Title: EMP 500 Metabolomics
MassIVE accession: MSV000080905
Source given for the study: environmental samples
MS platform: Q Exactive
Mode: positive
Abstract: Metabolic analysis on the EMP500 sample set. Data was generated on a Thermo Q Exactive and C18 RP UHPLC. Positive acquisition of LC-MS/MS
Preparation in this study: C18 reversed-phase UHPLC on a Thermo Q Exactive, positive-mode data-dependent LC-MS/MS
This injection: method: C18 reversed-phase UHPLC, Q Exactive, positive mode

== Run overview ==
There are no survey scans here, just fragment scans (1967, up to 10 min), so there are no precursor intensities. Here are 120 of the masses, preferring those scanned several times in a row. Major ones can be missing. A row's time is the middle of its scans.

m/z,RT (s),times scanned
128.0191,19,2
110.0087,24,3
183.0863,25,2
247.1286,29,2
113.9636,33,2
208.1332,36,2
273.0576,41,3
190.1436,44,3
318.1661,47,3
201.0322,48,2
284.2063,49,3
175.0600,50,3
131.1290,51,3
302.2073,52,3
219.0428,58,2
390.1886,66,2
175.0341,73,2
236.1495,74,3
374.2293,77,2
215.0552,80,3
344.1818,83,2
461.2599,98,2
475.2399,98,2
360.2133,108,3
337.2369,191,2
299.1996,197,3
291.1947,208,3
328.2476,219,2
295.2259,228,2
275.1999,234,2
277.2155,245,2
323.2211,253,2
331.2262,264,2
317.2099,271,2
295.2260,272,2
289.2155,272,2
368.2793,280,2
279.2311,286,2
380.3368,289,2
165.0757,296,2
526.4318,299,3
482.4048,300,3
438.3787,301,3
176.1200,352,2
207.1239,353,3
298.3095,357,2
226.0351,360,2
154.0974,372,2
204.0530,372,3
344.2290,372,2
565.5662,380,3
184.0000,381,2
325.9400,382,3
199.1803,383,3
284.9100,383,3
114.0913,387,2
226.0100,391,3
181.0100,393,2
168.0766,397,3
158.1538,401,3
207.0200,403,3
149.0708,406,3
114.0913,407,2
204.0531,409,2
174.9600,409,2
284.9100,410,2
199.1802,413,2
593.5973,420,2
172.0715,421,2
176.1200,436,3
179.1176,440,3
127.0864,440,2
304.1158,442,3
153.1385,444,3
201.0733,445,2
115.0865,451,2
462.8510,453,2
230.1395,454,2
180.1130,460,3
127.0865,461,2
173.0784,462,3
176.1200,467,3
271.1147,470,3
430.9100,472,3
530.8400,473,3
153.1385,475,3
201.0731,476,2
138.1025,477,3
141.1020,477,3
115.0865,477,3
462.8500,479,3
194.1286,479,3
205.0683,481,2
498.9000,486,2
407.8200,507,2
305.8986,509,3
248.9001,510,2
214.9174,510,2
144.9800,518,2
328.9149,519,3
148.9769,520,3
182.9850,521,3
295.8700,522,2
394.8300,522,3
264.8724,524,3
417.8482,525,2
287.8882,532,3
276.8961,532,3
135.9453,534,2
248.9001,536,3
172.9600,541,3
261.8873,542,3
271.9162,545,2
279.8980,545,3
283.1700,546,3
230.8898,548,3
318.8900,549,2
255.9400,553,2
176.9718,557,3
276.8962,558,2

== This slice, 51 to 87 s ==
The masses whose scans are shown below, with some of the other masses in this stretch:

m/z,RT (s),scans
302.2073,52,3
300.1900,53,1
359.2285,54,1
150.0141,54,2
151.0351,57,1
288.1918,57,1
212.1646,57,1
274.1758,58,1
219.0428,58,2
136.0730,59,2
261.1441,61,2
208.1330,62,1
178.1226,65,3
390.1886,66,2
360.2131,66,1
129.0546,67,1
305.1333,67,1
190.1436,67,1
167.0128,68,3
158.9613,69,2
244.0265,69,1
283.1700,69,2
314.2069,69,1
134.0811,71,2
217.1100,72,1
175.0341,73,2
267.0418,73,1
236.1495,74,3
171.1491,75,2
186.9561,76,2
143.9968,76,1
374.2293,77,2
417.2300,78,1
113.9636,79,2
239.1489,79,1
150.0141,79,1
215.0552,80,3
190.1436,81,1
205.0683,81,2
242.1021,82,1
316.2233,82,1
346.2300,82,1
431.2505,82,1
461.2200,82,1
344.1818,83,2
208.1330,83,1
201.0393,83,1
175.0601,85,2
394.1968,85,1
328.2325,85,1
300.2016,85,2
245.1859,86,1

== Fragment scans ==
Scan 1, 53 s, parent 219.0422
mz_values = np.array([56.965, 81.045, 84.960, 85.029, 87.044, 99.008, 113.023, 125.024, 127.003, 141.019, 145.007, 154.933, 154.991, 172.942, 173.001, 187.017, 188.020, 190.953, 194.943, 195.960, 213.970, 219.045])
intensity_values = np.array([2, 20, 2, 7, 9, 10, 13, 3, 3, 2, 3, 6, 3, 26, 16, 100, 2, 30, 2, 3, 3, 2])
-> Best ion formula, uncertain: C7H11N2O4S+.
Peak formulas, by exact mass:
  m/z 81.045 C4H5N2+ (C3H6O4S lost)
  m/z 85.029 C4H5O2+ (C3H6N2O2S lost)
  m/z 87.044 C4H7O2+ (C3H4N2O2S lost)
  m/z 99.008 C4H3O3+ (C3H8N2OS lost)
  m/z 113.023 C5H5O3+ (C2H6N2OS lost)
  m/z 173.001 C5H5N2O3S+ (C2H6O lost)
  m/z 187.017 C6H7N2O3S+ (CH4O lost)
  m/z 219.045 C7H11N2O4S+ precursor

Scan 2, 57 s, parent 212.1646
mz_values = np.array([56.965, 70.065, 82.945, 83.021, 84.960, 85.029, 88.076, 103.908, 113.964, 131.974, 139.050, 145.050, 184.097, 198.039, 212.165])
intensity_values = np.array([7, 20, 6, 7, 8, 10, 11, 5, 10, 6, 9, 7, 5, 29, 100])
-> Best ion formula, uncertain: C12H22NO2+.

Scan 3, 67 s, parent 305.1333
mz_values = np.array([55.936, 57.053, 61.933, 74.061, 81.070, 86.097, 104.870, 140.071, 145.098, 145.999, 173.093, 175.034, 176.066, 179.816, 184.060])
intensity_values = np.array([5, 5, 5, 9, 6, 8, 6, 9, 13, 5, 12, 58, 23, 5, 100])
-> Likely formula C12H20N2O7 ([M+H]+, ion C12H21N2O7+). This scan alone may not settle the call.
Peak formulas, by exact mass:
  m/z 74.061 C3H8NO+
  m/z 81.070 C6H9+
  m/z 86.097 C5H12N+
  m/z 140.071 C7H10NO2+ (C5H11NO5 lost)
  m/z 145.098 C6H13N2O2+ (C6H8O5 lost)
  m/z 175.034 C5H7N2O5+ (C7H14O2 lost)
  m/z 184.060 C8H10NO4+ (C4H11NO3 lost)

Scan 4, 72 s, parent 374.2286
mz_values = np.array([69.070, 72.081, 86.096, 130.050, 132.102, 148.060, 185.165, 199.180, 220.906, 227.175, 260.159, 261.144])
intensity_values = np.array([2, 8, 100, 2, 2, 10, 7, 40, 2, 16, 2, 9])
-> [M+H]+ of C17H31N3O6; a weak lead is Ile-Ile-Glu, CCC(C)C(N)C(=O)NC(C(=O)NC(CCC(=O)O)C(=O)O)C(C)CC or something close to it.
Peak formulas, by exact mass:
  m/z 72.081 C4H10N+
  m/z 86.096 C5H12N+
  m/z 148.060 C5H10NO4+
  m/z 185.165 C10H21N2O+ (C7H11NO5 lost)
  m/z 199.180 C11H23N2O+ (C6H9NO5 lost)
  m/z 227.175 C12H23N2O2+ (C5H9NO4 lost)
  m/z 261.144 C11H21N2O5+ (C6H11NO lost)
Chance of each structure for C17H31N3O6 [M+H]+:
  Ile-Ile-Glu, CCC(C)C(N)C(=O)NC(C(=O)NC(CCC(=O)O)C(=O)O)C(C)CC 0.16
  Leu-Leu-Glu, CC(C)CC(N)C(=O)NC(CC(C)C)C(=O)NC(CCC(=O)O)C(=O)O 0.10
  Ile-Leu-Glu, CCC(C)C(N)C(=O)NC(CC(C)C)C(=O)NC(CCC(=O)O)C(=O)O 0.07
  Leu-Ile-Glu, CCC(C)C(NC(=O)C(N)CC(C)C)C(=O)NC(CCC(=O)O)C(=O)O 0.05
  not listed 0.62

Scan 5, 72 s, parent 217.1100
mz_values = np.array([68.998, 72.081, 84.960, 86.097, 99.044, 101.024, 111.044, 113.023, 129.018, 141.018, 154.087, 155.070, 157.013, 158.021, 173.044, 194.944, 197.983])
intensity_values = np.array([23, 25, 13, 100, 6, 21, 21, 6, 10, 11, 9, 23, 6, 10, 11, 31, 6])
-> Low-mass fragments fit 86.097 C5H12N+, 72.081 C4H10N+. Commonly read as 86.097 (leucine or isoleucine immonium), though other structures fit.

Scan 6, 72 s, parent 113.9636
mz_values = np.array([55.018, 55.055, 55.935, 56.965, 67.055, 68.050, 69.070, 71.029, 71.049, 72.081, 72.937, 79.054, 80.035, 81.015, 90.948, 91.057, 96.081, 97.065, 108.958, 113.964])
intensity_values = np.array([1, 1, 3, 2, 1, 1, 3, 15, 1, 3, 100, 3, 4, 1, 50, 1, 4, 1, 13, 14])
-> Probably not a sample metabolite as such: iron adduct ion, FeC2H4NO+.

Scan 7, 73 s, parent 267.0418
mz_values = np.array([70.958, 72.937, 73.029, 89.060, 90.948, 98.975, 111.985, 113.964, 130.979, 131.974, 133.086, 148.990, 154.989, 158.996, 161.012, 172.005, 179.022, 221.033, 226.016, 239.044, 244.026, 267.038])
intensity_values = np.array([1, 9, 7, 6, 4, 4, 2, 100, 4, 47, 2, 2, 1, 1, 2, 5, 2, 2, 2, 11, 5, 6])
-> Probably not a sample metabolite as such: iron adduct ion, FeC10H15N2O3+.

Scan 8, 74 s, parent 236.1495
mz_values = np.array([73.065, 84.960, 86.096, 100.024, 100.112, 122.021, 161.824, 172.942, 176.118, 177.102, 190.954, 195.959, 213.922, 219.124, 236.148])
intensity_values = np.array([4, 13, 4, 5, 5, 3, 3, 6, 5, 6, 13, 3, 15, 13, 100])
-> Best ion formula, uncertain: C10H22NO5+. This ion alone may not settle the call.

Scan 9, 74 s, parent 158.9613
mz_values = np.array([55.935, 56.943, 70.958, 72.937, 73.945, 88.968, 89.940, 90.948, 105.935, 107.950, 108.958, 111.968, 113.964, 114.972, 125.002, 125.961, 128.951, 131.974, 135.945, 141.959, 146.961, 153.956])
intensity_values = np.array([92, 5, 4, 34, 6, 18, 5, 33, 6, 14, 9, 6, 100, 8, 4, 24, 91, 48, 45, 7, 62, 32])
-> Reads as salt cluster ion.

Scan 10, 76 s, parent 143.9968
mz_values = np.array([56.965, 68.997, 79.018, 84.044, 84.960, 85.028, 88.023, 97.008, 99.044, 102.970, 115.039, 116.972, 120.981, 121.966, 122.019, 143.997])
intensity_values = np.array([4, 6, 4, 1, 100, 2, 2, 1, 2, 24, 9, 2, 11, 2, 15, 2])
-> Reads as inorganic or metal-containing ion.

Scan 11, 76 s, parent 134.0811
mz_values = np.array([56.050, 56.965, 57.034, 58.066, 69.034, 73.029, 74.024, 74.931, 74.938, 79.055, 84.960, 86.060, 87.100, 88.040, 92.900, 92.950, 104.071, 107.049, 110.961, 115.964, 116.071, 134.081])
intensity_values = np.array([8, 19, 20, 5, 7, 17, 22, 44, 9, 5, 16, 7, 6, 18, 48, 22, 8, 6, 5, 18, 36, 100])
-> The ion is C5H12NO3+.

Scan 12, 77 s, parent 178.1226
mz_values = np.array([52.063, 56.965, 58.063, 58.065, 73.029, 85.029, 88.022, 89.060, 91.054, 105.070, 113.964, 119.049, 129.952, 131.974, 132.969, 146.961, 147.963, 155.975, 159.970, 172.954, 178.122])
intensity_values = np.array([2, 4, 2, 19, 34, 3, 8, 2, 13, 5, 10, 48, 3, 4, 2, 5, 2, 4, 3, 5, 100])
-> Best ion formula, uncertain: C11H16NO+.
Peak formulas, by exact mass:
  m/z 58.065 C3H8N+ (C8H8O lost)
  m/z 91.054 C7H7+ (C4H9NO lost)
  m/z 105.070 C8H9+ (C3H7NO lost)
  m/z 119.049 C8H7O+ (C3H9N lost)
  m/z 178.122 C11H16NO+ precursor
Chance of each structure for C11H16NO [M]+:
  trimethyl(phenacyl)azanium, C[N+](C)(C)CC(=O)c1ccccc1 0.25
  (2-formylphenyl)methyl-trimethylazanium, C[N+](C)(C)Cc1ccccc1C=O 0.20
  (3-formylphenyl)methyl-trimethylazanium, C[N+](C)(C)Cc1cccc(C=O)c1 0.05
  (4-formylphenyl)methyl-trimethylazanium, C[N+](C)(C)Cc1ccc(C=O)cc1 0.05
  not listed 0.45

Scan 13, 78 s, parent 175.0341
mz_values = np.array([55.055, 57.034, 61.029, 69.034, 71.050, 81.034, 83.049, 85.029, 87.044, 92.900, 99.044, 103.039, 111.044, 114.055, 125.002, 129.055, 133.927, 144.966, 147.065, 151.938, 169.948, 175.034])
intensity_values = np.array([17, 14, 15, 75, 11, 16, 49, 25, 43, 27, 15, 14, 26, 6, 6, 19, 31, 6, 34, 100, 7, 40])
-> Reads as inorganic or metal-containing ion. This scan alone may not settle the call.

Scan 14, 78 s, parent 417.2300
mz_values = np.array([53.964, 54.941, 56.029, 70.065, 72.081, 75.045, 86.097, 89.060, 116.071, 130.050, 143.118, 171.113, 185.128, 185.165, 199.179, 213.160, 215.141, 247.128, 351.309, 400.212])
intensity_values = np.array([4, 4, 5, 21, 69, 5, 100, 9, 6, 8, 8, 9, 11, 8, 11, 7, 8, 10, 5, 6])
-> Low-mass fragments fit 143.118 C7H15N2O+, 130.050 C5H8NO3+, 116.071 C5H10NO2+, 89.060 C4H9O2+, 86.097 C5H12N+, 72.081 C4H10N+, 70.065 C4H8N+. Commonly read as 86.097 (leucine or isoleucine immonium), 70.065 (proline immonium), though other structures fit.

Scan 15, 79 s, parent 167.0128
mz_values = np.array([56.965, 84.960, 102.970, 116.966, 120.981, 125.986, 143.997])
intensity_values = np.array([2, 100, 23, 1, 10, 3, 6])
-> Reads as inorganic or metal-containing ion.

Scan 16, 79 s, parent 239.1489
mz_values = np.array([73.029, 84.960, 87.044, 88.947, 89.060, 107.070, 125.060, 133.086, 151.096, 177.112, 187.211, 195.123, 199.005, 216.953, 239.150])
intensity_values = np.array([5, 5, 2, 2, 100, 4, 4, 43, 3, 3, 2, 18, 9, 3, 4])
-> Likely pentaethylene glycol, OCCOCCOCCOCCOCCO (C10H22O6, [M+H]+).
Peak formulas, by exact mass:
  m/z 73.029 C3H5O2+
  m/z 89.060 C4H9O2+ (C6H14O4 lost)
  m/z 133.086 C6H13O3+ (C4H10O3 lost)
  m/z 195.123 C8H19O5+ (C2H4O lost)
  m/z 239.150 C10H23O6+ precursor
Chance of each structure for C10H22O6 [M+H]+:
  pentaethylene glycol, OCCOCCOCCOCCOCCO 0.86
  not listed 0.14

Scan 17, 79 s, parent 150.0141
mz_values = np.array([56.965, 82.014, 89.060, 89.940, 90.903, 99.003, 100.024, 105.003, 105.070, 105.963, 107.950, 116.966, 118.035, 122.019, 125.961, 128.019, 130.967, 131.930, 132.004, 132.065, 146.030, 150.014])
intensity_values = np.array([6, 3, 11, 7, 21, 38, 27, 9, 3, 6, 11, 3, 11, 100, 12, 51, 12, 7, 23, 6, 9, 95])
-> Precursor loses H2O to 132.004, CO to 122.019.

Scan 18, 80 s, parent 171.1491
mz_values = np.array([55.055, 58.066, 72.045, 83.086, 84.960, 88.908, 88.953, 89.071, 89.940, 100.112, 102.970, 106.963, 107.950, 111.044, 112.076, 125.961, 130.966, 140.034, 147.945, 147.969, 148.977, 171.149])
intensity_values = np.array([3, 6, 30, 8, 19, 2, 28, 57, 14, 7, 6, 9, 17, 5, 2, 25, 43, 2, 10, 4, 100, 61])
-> Best ion formula, uncertain: C9H19N2O+. Much of the strong signal is not assigned to this ion.

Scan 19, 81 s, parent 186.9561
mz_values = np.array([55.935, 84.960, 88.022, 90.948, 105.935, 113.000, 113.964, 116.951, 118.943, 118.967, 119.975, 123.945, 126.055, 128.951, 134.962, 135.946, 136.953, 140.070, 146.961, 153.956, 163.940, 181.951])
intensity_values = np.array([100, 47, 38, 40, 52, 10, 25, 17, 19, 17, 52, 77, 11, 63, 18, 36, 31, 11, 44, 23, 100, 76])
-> Reads as inorganic or metal-containing ion.

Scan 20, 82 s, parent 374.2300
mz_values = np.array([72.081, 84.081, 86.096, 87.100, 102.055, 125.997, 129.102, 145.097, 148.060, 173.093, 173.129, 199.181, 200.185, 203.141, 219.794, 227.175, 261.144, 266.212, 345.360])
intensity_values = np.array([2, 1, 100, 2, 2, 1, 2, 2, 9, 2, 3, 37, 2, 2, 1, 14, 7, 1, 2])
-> [M+H]+ of C17H31N3O6; a weak lead is Ile-Ile-Glu, CCC(C)C(N)C(=O)NC(C(=O)NC(CCC(=O)O)C(=O)O)C(C)CC or something close to it.
Peak formulas, by exact mass:
  m/z 86.096 C5H12N+
  m/z 148.060 C5H10NO4+
  m/z 199.181 C11H23N2O+ (C6H9NO5 lost)
  m/z 227.175 C12H23N2O2+ (C5H9NO4 lost)
  m/z 261.144 C11H21N2O5+ (C6H11NO lost)
Chance of each structure for C17H31N3O6 [M+H]+:
  Ile-Ile-Glu, CCC(C)C(N)C(=O)NC(C(=O)NC(CCC(=O)O)C(=O)O)C(C)CC 0.16
  Leu-Leu-Glu, CC(C)CC(N)C(=O)NC(CC(C)C)C(=O)NC(CCC(=O)O)C(=O)O 0.10
  Ile-Leu-Glu, CCC(C)C(N)C(=O)NC(CC(C)C)C(=O)NC(CCC(=O)O)C(=O)O 0.07
  Leu-Ile-Glu, CCC(C)C(NC(=O)C(N)CC(C)C)C(=O)NC(CCC(=O)O)C(=O)O 0.05
  not listed 0.62

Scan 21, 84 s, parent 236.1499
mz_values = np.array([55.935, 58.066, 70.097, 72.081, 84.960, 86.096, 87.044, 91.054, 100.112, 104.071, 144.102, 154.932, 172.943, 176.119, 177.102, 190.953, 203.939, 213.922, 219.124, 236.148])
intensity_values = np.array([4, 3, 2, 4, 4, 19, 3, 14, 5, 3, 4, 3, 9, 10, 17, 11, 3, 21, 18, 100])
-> Precursor loses NH3 to 219.124. Low-mass fragments fit 144.102 C7H14NO2+, 104.071 C4H10NO2+, 100.112 C6H14N+, 87.044 C4H7O2+, 86.096 C5H12N+, 72.081 C4H10N+, 58.066 C3H8N+. Commonly read as 86.096 (leucine or isoleucine immonium), though other structures fit.

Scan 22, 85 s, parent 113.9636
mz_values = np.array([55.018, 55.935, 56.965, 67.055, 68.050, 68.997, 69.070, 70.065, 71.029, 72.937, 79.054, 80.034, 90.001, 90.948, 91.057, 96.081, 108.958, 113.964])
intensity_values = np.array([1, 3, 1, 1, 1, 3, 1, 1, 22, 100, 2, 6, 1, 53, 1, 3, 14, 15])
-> Probably not a sample metabolite as such: iron adduct ion, FeC2H4NO+.

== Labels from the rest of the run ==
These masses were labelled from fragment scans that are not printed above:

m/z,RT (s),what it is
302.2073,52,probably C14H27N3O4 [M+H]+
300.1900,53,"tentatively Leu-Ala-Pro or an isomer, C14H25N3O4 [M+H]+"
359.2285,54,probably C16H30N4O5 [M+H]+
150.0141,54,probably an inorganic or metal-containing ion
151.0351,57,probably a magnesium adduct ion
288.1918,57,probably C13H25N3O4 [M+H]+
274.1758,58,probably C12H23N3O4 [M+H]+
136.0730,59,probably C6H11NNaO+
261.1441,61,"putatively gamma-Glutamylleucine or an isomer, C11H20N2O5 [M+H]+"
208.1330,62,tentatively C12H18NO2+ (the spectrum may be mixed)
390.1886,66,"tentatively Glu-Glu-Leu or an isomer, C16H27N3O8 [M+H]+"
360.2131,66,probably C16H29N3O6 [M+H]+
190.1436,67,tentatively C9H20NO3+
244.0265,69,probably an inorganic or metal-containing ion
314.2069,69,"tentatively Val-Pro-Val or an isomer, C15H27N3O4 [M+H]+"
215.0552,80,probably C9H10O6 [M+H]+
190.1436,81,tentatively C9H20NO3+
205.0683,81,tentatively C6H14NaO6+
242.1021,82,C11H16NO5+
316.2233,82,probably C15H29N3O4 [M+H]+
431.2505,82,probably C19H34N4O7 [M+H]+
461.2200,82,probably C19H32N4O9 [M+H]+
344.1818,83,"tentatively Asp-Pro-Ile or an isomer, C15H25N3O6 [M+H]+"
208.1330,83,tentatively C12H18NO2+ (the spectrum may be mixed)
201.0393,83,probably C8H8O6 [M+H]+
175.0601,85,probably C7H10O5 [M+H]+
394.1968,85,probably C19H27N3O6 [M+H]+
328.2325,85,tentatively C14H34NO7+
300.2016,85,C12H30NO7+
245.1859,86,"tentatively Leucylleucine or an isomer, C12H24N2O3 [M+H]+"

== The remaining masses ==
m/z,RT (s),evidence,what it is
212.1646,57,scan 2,tentatively C12H22NO2+
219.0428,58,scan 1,tentatively C7H11N2O4S+
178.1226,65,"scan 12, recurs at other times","tentatively C11H16NO+ (perhaps background, or a peak's tail)"
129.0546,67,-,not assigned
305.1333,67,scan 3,probably C12H20N2O7 [M+H]+
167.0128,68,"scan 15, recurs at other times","probably an inorganic or metal-containing ion (perhaps background, or a peak's tail)"
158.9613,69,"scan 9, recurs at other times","probably a salt cluster ion (perhaps background, or a peak's tail)"
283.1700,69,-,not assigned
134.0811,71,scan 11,probably C5H12NO3+
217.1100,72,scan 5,not assigned
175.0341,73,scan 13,probably an inorganic or metal-containing ion
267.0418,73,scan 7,probably an iron adduct ion
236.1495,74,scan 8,tentatively C10H22NO5+
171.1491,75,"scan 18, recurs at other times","tentatively C9H19N2O+ (the spectrum may be mixed) (perhaps background, or a peak's tail)"
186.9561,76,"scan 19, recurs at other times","probably an inorganic or metal-containing ion (perhaps background, or a peak's tail)"
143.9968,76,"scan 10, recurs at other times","probably an inorganic or metal-containing ion (perhaps background, or a peak's tail)"
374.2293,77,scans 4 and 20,"tentatively Ile-Ile-Glu or an isomer, C17H31N3O6 [M+H]+"
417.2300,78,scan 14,not assigned
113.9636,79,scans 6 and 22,probably an iron adduct ion
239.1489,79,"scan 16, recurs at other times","likely pentaethylene glycol, C10H22O6 [M+H]+, usually a lab contaminant (perhaps background, or a peak's tail)"
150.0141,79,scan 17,not assigned
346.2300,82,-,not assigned